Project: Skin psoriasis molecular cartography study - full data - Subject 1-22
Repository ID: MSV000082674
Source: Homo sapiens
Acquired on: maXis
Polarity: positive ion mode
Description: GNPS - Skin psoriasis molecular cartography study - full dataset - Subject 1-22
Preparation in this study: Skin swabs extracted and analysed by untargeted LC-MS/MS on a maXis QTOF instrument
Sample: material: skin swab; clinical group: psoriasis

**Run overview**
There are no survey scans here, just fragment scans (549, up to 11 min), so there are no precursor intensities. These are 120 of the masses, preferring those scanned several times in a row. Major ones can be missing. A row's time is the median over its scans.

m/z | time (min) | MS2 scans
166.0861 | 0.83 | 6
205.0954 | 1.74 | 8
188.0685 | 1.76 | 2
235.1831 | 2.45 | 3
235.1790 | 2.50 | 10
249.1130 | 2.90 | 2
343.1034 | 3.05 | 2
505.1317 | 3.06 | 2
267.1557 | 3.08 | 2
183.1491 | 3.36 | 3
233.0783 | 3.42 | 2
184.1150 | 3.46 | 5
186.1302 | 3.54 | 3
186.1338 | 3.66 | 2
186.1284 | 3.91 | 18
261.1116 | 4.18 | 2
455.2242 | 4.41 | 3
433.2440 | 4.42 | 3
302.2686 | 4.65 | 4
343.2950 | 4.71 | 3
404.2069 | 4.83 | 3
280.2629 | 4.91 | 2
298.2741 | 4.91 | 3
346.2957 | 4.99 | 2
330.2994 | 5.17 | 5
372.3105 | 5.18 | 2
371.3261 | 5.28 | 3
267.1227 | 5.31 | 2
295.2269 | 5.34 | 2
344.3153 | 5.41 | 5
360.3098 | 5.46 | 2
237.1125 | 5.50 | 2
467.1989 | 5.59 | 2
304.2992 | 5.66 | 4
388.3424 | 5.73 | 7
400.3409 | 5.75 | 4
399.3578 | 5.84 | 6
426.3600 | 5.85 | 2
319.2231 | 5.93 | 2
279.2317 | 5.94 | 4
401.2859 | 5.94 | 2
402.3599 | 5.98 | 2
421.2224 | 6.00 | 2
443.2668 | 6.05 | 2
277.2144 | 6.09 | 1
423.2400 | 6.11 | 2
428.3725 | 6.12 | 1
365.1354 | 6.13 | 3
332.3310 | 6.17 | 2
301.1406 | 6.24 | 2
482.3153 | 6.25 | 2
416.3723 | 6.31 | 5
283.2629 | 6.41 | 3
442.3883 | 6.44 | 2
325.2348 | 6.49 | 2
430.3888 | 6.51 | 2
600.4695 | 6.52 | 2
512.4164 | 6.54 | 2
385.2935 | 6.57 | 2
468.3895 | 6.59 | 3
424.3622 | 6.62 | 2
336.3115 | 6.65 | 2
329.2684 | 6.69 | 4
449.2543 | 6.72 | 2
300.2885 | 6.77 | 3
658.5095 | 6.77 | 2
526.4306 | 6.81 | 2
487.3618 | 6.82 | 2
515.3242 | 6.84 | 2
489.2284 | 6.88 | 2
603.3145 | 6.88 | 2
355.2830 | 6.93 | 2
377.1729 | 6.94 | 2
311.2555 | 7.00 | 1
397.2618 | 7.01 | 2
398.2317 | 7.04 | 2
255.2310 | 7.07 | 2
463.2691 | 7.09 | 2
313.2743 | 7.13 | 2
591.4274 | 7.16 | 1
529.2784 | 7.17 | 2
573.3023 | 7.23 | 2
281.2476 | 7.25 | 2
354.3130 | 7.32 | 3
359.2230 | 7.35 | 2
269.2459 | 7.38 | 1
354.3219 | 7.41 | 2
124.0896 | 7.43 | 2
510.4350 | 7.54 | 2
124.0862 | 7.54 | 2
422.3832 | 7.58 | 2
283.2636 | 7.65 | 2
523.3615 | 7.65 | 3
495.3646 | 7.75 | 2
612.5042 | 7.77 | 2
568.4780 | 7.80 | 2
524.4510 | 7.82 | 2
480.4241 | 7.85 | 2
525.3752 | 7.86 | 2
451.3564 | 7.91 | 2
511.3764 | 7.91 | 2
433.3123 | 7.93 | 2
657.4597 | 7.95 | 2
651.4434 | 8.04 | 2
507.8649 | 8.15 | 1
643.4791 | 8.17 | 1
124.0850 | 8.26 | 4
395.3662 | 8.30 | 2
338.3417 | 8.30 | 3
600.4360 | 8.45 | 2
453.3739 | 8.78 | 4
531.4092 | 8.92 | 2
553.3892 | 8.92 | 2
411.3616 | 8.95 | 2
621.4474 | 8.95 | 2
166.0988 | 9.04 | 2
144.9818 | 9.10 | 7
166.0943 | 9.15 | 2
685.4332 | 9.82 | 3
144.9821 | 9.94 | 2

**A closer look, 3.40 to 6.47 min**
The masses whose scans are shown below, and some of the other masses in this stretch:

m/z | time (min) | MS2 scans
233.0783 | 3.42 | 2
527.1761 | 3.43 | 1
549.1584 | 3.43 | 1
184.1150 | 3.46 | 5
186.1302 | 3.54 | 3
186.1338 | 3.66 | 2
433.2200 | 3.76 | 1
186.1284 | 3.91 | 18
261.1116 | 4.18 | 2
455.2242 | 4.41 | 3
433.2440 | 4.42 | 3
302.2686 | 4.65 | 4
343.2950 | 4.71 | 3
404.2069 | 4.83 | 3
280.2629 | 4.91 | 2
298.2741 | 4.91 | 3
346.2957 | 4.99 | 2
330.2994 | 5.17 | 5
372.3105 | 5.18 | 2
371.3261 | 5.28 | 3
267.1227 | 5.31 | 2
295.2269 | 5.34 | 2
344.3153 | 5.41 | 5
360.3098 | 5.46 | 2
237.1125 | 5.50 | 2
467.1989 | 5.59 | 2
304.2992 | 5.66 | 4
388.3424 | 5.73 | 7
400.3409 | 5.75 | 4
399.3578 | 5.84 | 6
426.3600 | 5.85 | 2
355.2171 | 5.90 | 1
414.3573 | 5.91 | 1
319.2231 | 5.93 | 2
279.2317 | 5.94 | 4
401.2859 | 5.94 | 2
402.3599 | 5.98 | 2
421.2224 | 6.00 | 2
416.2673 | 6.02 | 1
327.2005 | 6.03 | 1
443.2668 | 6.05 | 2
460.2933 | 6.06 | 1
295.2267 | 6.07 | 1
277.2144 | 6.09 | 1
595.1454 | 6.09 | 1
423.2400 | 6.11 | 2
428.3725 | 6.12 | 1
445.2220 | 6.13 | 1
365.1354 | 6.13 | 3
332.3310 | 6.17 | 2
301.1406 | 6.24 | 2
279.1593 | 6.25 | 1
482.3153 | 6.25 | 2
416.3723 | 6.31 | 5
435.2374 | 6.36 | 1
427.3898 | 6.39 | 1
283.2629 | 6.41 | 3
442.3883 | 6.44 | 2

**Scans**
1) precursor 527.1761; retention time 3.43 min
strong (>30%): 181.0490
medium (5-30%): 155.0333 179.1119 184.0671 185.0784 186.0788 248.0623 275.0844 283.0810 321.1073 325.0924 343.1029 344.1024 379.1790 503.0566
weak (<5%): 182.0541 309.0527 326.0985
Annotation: Composition C24H31O13+; not identified further. Confidence 0.95.
Structure candidates for C24H30O13 [M+H]+, most likely first:
- COc1cc(C(=O)OCC2OC(Oc3cc(OC)c(OC)c(OC)c3)C(O)C(O)C2O)cc(OC)c1O: 14%
- none of these: 86%
Peak assignments:
- 155.0333 C7H7O4+
- 181.0490 C9H9O4+
- 283.0810 C13H15O7+
- 325.0924 C15H17O8+
- 343.1029 C15H19O9+ (C9H12O4 lost)

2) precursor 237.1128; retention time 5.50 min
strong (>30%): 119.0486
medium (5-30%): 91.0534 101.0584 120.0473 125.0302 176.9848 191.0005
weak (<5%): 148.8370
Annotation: Composition C13H17O4+; not identified further. Confidence 0.99.
Peak assignments:
- 91.0534 C7H7+ (C6H10O4 lost)
- 101.0584 C5H9O2+ (C8H8O2 lost)
- 119.0486 C8H7O+ (C5H10O3 lost)

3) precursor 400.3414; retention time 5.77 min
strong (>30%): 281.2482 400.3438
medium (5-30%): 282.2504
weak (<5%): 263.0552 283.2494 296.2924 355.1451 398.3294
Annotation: Likely formula C23H46NO4 ([M]+, ion C23H46NO4+). Confidence 0.95.
Structure candidates for C23H46NO4 [M]+, most likely first:
- CCCCCCC=CCCCCCCCC(=O)OCC[N+](C)(CCO)CCO: 25%
- 2-[(3S)-3-acetyloxyhexadecanoyl]oxyethyl-trimethylazanium, CCCCCCCCCCCCCC(CC(=O)OCC[N+](C)(C)C)OC(C)=O: 9%
- none of these: 66%
Peak assignments:
- 281.2482 C18H33O2+ (C5H13NO2 lost)
- 400.3438 C23H46NO4+ (precursor)

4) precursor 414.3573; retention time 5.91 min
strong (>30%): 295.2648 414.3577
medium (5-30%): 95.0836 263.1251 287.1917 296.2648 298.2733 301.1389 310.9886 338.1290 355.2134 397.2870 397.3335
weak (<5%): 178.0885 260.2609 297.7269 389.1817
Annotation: Composition C24H48NO4+; not identified further. Confidence 0.97.
Peak assignments:
- 295.2648 C19H35O2+ (C5H13NO2 lost)
- 298.2733 C18H36NO2+ (C6H12O2 lost)
- 397.3335 C24H45O4+ (NH3 lost)
- 414.3577 C24H48NO4+ (precursor)

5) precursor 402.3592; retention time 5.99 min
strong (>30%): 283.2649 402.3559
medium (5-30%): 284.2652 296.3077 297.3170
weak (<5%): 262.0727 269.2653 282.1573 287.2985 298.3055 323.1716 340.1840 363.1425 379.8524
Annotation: Composition C23H48NO4+; not identified further. This scan alone may not settle the call. Confidence 0.92.
Peak assignments:
- 283.2649 C18H35O2+ (C5H13NO2 lost)
- 297.3170 C20H41O+ (C3H7NO3 lost)
- 402.3559 C23H48NO4+ (precursor)

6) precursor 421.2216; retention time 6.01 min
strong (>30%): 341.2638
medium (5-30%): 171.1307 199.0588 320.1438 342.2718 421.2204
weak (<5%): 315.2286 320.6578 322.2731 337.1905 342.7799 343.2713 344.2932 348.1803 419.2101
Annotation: [M+Na]+ of C18H38O7S; a weak lead is 2-[2-(2-dodecoxyethoxy)ethoxy]ethyl hydrogen sulfate, CCCCCCCCCCCCOCCOCCOCCOS(=O)(=O)O or something close to it. Confidence 0.54. Likely class: Organic sulfuric acids and derivatives.
Peak assignments:
- 341.2638 C18H38NaO4+ (SO3 lost)
- 421.2204 C18H38NaO7S+ (precursor)

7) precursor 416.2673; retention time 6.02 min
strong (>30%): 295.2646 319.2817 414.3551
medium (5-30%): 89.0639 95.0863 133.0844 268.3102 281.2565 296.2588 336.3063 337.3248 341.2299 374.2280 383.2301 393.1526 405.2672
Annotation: Appears at about the same time as scan 6, and the two masses fit one molecule, C18H38O7S, as [M+Na]+ there and [M+NH4]+ here. The ion is then C18H42NO7S+.

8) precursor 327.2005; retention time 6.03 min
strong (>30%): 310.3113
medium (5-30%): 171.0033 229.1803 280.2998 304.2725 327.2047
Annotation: Ion formula probably C18H31O3S+. This scan alone may not settle the call. Some main peaks are unassigned, so the spectrum may be mixed.

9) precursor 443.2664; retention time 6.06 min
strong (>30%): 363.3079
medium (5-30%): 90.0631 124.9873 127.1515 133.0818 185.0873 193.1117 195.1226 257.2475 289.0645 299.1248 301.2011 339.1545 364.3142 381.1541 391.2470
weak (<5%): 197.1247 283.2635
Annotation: [M+H]+ of C20H42O8S; a weak lead is CCCCCCCCCCCCOCCOCCOCCOCCOS(=O)(=O)O or something close to it. This scan alone may not settle the call. Confidence 0.53.
Peak assignments:
- 195.1226 C8H19O5+
- 257.2475 C16H33O2+ (C4H10O6S lost)
- 283.2635 C18H35O2+
- 363.3079 C20H43O5+ (SO3 lost)

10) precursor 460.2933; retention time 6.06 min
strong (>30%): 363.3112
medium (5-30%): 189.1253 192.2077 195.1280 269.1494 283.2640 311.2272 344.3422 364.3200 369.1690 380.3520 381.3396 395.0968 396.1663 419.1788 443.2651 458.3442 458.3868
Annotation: Elutes with scan 9, and the two masses fit one molecule, C20H42O8S, as [M+H]+ there and [M+NH4]+ here. The ion is then C20H46NO8S+.

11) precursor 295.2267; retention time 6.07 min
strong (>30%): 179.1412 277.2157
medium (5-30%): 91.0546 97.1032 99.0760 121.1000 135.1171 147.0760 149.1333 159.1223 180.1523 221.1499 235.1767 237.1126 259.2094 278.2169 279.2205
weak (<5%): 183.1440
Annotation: Composition C18H31O3+; not identified further. This scan alone may not settle the call.

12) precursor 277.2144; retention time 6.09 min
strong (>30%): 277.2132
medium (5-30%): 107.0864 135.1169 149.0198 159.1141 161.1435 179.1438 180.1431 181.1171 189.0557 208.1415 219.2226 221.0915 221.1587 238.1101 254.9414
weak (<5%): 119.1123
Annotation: Small ions: 135.1169 C10H15+. Formula: undetermined. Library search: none.

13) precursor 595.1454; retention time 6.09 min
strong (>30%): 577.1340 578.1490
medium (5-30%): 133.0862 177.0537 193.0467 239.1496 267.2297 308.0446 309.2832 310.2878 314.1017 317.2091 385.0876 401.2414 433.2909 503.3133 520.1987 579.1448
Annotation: Ion formula probably C30H27O13+. This scan alone may not settle the call.

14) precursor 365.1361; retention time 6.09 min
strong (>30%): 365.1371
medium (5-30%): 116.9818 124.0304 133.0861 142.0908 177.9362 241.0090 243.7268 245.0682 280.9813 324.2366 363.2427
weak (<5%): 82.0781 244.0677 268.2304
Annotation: Ion formula probably C20H22NaO5+. This scan alone may not settle the call.

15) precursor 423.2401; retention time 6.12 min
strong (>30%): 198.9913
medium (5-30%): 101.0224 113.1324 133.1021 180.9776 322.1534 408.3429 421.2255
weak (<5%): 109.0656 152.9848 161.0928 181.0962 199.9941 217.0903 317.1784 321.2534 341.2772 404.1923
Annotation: [M+H]+ of C20H38O7S; best candidate, uncertain: Docusate, CCCCC(CC)COC(=O)CC(C(=O)OCC(CC)CCCC)S(=O)(=O)O. Confidence 0.58. Likely class: Fatty Acyls.
Structure candidates for C20H38O7S [M+H]+, most likely first:
- Docusate, CCCCC(CC)COC(=O)CC(C(=O)OCC(CC)CCCC)S(=O)(=O)O: 58%
- 1,4-dioctoxy-1,4-dioxobutane-2-sulfonic acid, CCCCCCCCOC(=O)CC(C(=O)OCCCCCCCC)S(=O)(=O)O: 7%
- none of these: 35%
Peak assignments:
- 101.0224 C4H5O3+
- 109.0656 C7H9O+
- 113.1324 C8H17+
- 133.1021 C10H13+
- 198.9913 C4H7O7S+
- 217.0903 C10H17O3S+

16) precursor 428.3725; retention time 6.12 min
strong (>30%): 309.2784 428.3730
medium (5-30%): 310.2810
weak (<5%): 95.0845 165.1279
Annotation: Composition C25H50NO4+; not identified further. Confidence 0.98.
Structure candidates for C25H50NO4 [M]+, most likely first:
- CCCCCCCCC=CCCCCCCCC(=O)OCC[N+](C)(CCO)CCO: 23%
- none of these: 77%
Peak assignments:
- 309.2784 C20H37O2+ (C5H13NO2 lost)
- 428.3730 C25H50NO4+ (precursor)

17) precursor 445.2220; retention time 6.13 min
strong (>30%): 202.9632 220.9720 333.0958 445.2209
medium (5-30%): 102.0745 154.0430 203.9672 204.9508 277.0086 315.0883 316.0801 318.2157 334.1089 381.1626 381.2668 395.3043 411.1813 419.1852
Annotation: Appears at about the same time as scan 15, and together they fit one molecule, C20H38O7S, as [M+H]+ there and [M+Na]+ here. [M+Na]+ of C20H38O7S; a weak lead is Docusate, CCCCC(CC)COC(=O)CC(C(=O)OCC(CC)CCCC)S(=O)(=O)O or something close to it.

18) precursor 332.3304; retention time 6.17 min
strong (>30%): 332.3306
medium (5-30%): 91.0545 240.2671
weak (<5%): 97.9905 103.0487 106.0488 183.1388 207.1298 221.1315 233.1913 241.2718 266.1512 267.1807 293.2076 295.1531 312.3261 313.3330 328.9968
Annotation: [M]+ of C23H42N; a weak lead is Benzyl-dimethyl-tetradecylammonium, CCCCCCCCCCCCCC[N+](C)(C)Cc1ccccc1 or something close to it.

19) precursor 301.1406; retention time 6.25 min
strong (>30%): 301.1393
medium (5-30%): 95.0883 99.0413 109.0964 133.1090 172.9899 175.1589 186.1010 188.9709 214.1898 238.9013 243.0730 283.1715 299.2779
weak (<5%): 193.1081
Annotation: Ion formula probably C16H22NaO4+. This scan alone may not settle the call.

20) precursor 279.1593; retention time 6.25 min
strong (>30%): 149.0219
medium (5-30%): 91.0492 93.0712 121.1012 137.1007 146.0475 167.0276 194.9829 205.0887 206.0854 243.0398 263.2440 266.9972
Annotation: Composition C16H23O4+; not identified further. This scan alone may not settle the call.

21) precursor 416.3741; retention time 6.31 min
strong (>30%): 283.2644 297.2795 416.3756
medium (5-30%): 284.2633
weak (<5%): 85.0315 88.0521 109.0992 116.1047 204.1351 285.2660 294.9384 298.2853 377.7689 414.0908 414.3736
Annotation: Ion formula probably C24H50NO4+. Confidence 0.71.
Peak assignments:
- 283.2644 C18H35O2+ (C6H15NO2 lost)
- 297.2795 C19H37O2+ (C5H13NO2 lost)
- 416.3756 C24H50NO4+ (precursor)

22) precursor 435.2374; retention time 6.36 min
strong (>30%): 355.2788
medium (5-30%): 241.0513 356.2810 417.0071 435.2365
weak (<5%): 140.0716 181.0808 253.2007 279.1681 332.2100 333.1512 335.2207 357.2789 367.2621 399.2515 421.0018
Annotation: [M+Na]+ of C19H40O7S; a weak lead is 2-[2-(2-tridecoxyethoxy)ethoxy]ethyl hydrogen sulfate, CCCCCCCCCCCCCOCCOCCOCCOS(=O)(=O)O or something close to it. Confidence 0.54. Likely class: Organic sulfuric acids and derivatives. Another ion of the same compound would help confirm this.
Peak assignments:
- 355.2788 C19H40NaO4+ (SO3 lost)
- 435.2365 C19H40NaO7S+ (precursor)

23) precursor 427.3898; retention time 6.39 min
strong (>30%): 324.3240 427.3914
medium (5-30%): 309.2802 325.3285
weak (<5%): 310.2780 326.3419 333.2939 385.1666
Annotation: [M+H]+ of C25H50N2O3; a weak lead is carboxymethyl-dimethyl-[3-(octadecanoylamino)propyl]azanium, CCCCCCCCCCCCCCCCCC(=O)NCCC[N+](C)(C)CC(=O)[O-] or something close to it. This scan alone may not settle the call. Confidence 0.55.
Peak assignments:
- 309.2802 C20H37O2+ (C5H14N2O lost)
- 324.3240 C21H42NO+ (C4H9NO2 lost)
- 427.3914 C25H51N2O3+ (precursor)

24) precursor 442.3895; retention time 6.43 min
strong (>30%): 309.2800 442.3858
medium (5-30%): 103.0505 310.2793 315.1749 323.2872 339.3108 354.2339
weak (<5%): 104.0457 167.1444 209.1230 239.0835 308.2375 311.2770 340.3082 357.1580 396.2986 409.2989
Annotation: Composition C26H52NO4+; not identified further. This scan alone may not settle the call. Confidence 0.91.
Peak assignments:
- 309.2800 C20H37O2+ (C6H15NO2 lost)
- 442.3858 C26H52NO4+ (precursor)

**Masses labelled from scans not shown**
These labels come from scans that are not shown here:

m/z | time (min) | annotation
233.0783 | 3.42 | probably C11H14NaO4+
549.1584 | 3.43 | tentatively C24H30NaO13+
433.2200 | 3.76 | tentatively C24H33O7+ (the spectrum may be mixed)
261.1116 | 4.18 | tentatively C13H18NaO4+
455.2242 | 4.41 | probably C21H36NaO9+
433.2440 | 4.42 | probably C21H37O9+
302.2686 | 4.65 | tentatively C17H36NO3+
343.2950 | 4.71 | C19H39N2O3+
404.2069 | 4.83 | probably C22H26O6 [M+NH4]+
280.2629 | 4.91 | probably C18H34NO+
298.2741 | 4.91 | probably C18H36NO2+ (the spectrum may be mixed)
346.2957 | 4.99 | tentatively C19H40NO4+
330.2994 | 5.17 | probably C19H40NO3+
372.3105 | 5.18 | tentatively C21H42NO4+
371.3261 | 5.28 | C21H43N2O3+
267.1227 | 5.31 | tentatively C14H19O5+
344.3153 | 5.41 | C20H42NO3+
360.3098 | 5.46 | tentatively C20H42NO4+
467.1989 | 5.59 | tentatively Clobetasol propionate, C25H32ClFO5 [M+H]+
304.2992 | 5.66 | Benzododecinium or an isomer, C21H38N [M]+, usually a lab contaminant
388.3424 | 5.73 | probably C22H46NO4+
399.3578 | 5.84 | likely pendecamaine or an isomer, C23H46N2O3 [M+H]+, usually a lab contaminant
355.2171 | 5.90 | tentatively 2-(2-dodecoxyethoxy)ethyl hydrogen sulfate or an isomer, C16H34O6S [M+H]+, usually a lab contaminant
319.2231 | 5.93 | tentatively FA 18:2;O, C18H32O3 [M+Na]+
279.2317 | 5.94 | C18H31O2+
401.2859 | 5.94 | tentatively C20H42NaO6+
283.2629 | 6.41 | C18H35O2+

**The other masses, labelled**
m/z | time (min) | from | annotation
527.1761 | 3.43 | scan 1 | C24H31O13+
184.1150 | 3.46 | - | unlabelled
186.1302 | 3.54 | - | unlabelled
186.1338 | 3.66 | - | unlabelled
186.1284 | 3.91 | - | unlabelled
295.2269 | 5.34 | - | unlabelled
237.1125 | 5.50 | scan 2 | C13H17O4+
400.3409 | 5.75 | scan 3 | probably C23H46NO4 [M]+
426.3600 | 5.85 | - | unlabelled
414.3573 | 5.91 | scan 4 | C24H48NO4+
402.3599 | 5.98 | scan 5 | probably C23H48NO4+
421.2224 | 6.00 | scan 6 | tentatively 2-[2-(2-dodecoxyethoxy)ethoxy]ethyl hydrogen sulfate or an isomer, C18H38O7S [M+Na]+, usually a lab contaminant
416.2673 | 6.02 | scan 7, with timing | probably [M+NH4]+ of the molecule that gives 421.2224 (C18H38O7S), usually a lab contaminant
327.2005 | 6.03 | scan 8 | tentatively C18H31O3S+ (the spectrum may be mixed)
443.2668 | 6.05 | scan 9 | tentatively CCCCCCCCCCCCOCCOCCOCCOCCOS(=O)(=O)O or an isomer, C20H42O8S [M+H]+, usually a lab contaminant
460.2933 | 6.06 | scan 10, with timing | probably [M+NH4]+ of the molecule that gives 443.2668 (tentatively CCCCCCCCCCCCOCCOCCOCCOCCOS(=O)(=O)O or an isomer), usually a lab contaminant
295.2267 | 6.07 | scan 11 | probably C18H31O3+
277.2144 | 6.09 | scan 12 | unlabelled
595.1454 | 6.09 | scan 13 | tentatively C30H27O13+
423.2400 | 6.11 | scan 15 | tentatively Docusate, C20H38O7S [M+H]+, usually a lab contaminant
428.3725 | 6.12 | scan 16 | C25H50NO4+
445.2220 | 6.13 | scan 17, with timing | probably [M+Na]+ of the molecule that gives 423.2400 (tentatively Docusate), usually a lab contaminant
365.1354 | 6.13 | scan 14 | tentatively C20H22NaO5+
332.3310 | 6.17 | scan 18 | tentatively Benzyl-dimethyl-tetradecylammonium or an isomer, C23H42N [M]+, usually a lab contaminant
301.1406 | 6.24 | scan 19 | tentatively C16H22NaO4+
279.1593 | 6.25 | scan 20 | probably C16H23O4+
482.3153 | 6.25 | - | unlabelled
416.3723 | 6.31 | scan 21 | tentatively C24H50NO4+
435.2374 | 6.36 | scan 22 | tentatively 2-[2-(2-tridecoxyethoxy)ethoxy]ethyl hydrogen sulfate or an isomer, C19H40O7S [M+Na]+, usually a lab contaminant
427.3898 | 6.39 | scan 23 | tentatively carboxymethyl-dimethyl-[3-(octadecanoylamino)propyl]azanium or an isomer, C25H50N2O3 [M+H]+, usually a lab contaminant
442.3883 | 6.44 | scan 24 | probably C26H52NO4+

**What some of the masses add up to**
- At 6.00 min, 2 masses probably come from one molecule, tentatively 2-[2-(2-dodecoxyethoxy)ethoxy]ethyl hydrogen sulfate or an isomer (C18H38O7S), usually a lab contaminant: 421.2224 [M+Na]+ and 416.2673 [M+NH4]+.
- At 6.05 min, 2 masses probably come from one molecule, tentatively CCCCCCCCCCCCOCCOCCOCCOCCOS(=O)(=O)O or an isomer (C20H42O8S), usually a lab contaminant: 443.2668 [M+H]+ and 460.2933 [M+NH4]+.
- At 6.11 min, 2 masses probably come from one molecule, tentatively Docusate (C20H38O7S), usually a lab contaminant: 423.2400 [M+H]+ and 445.2220 [M+Na]+.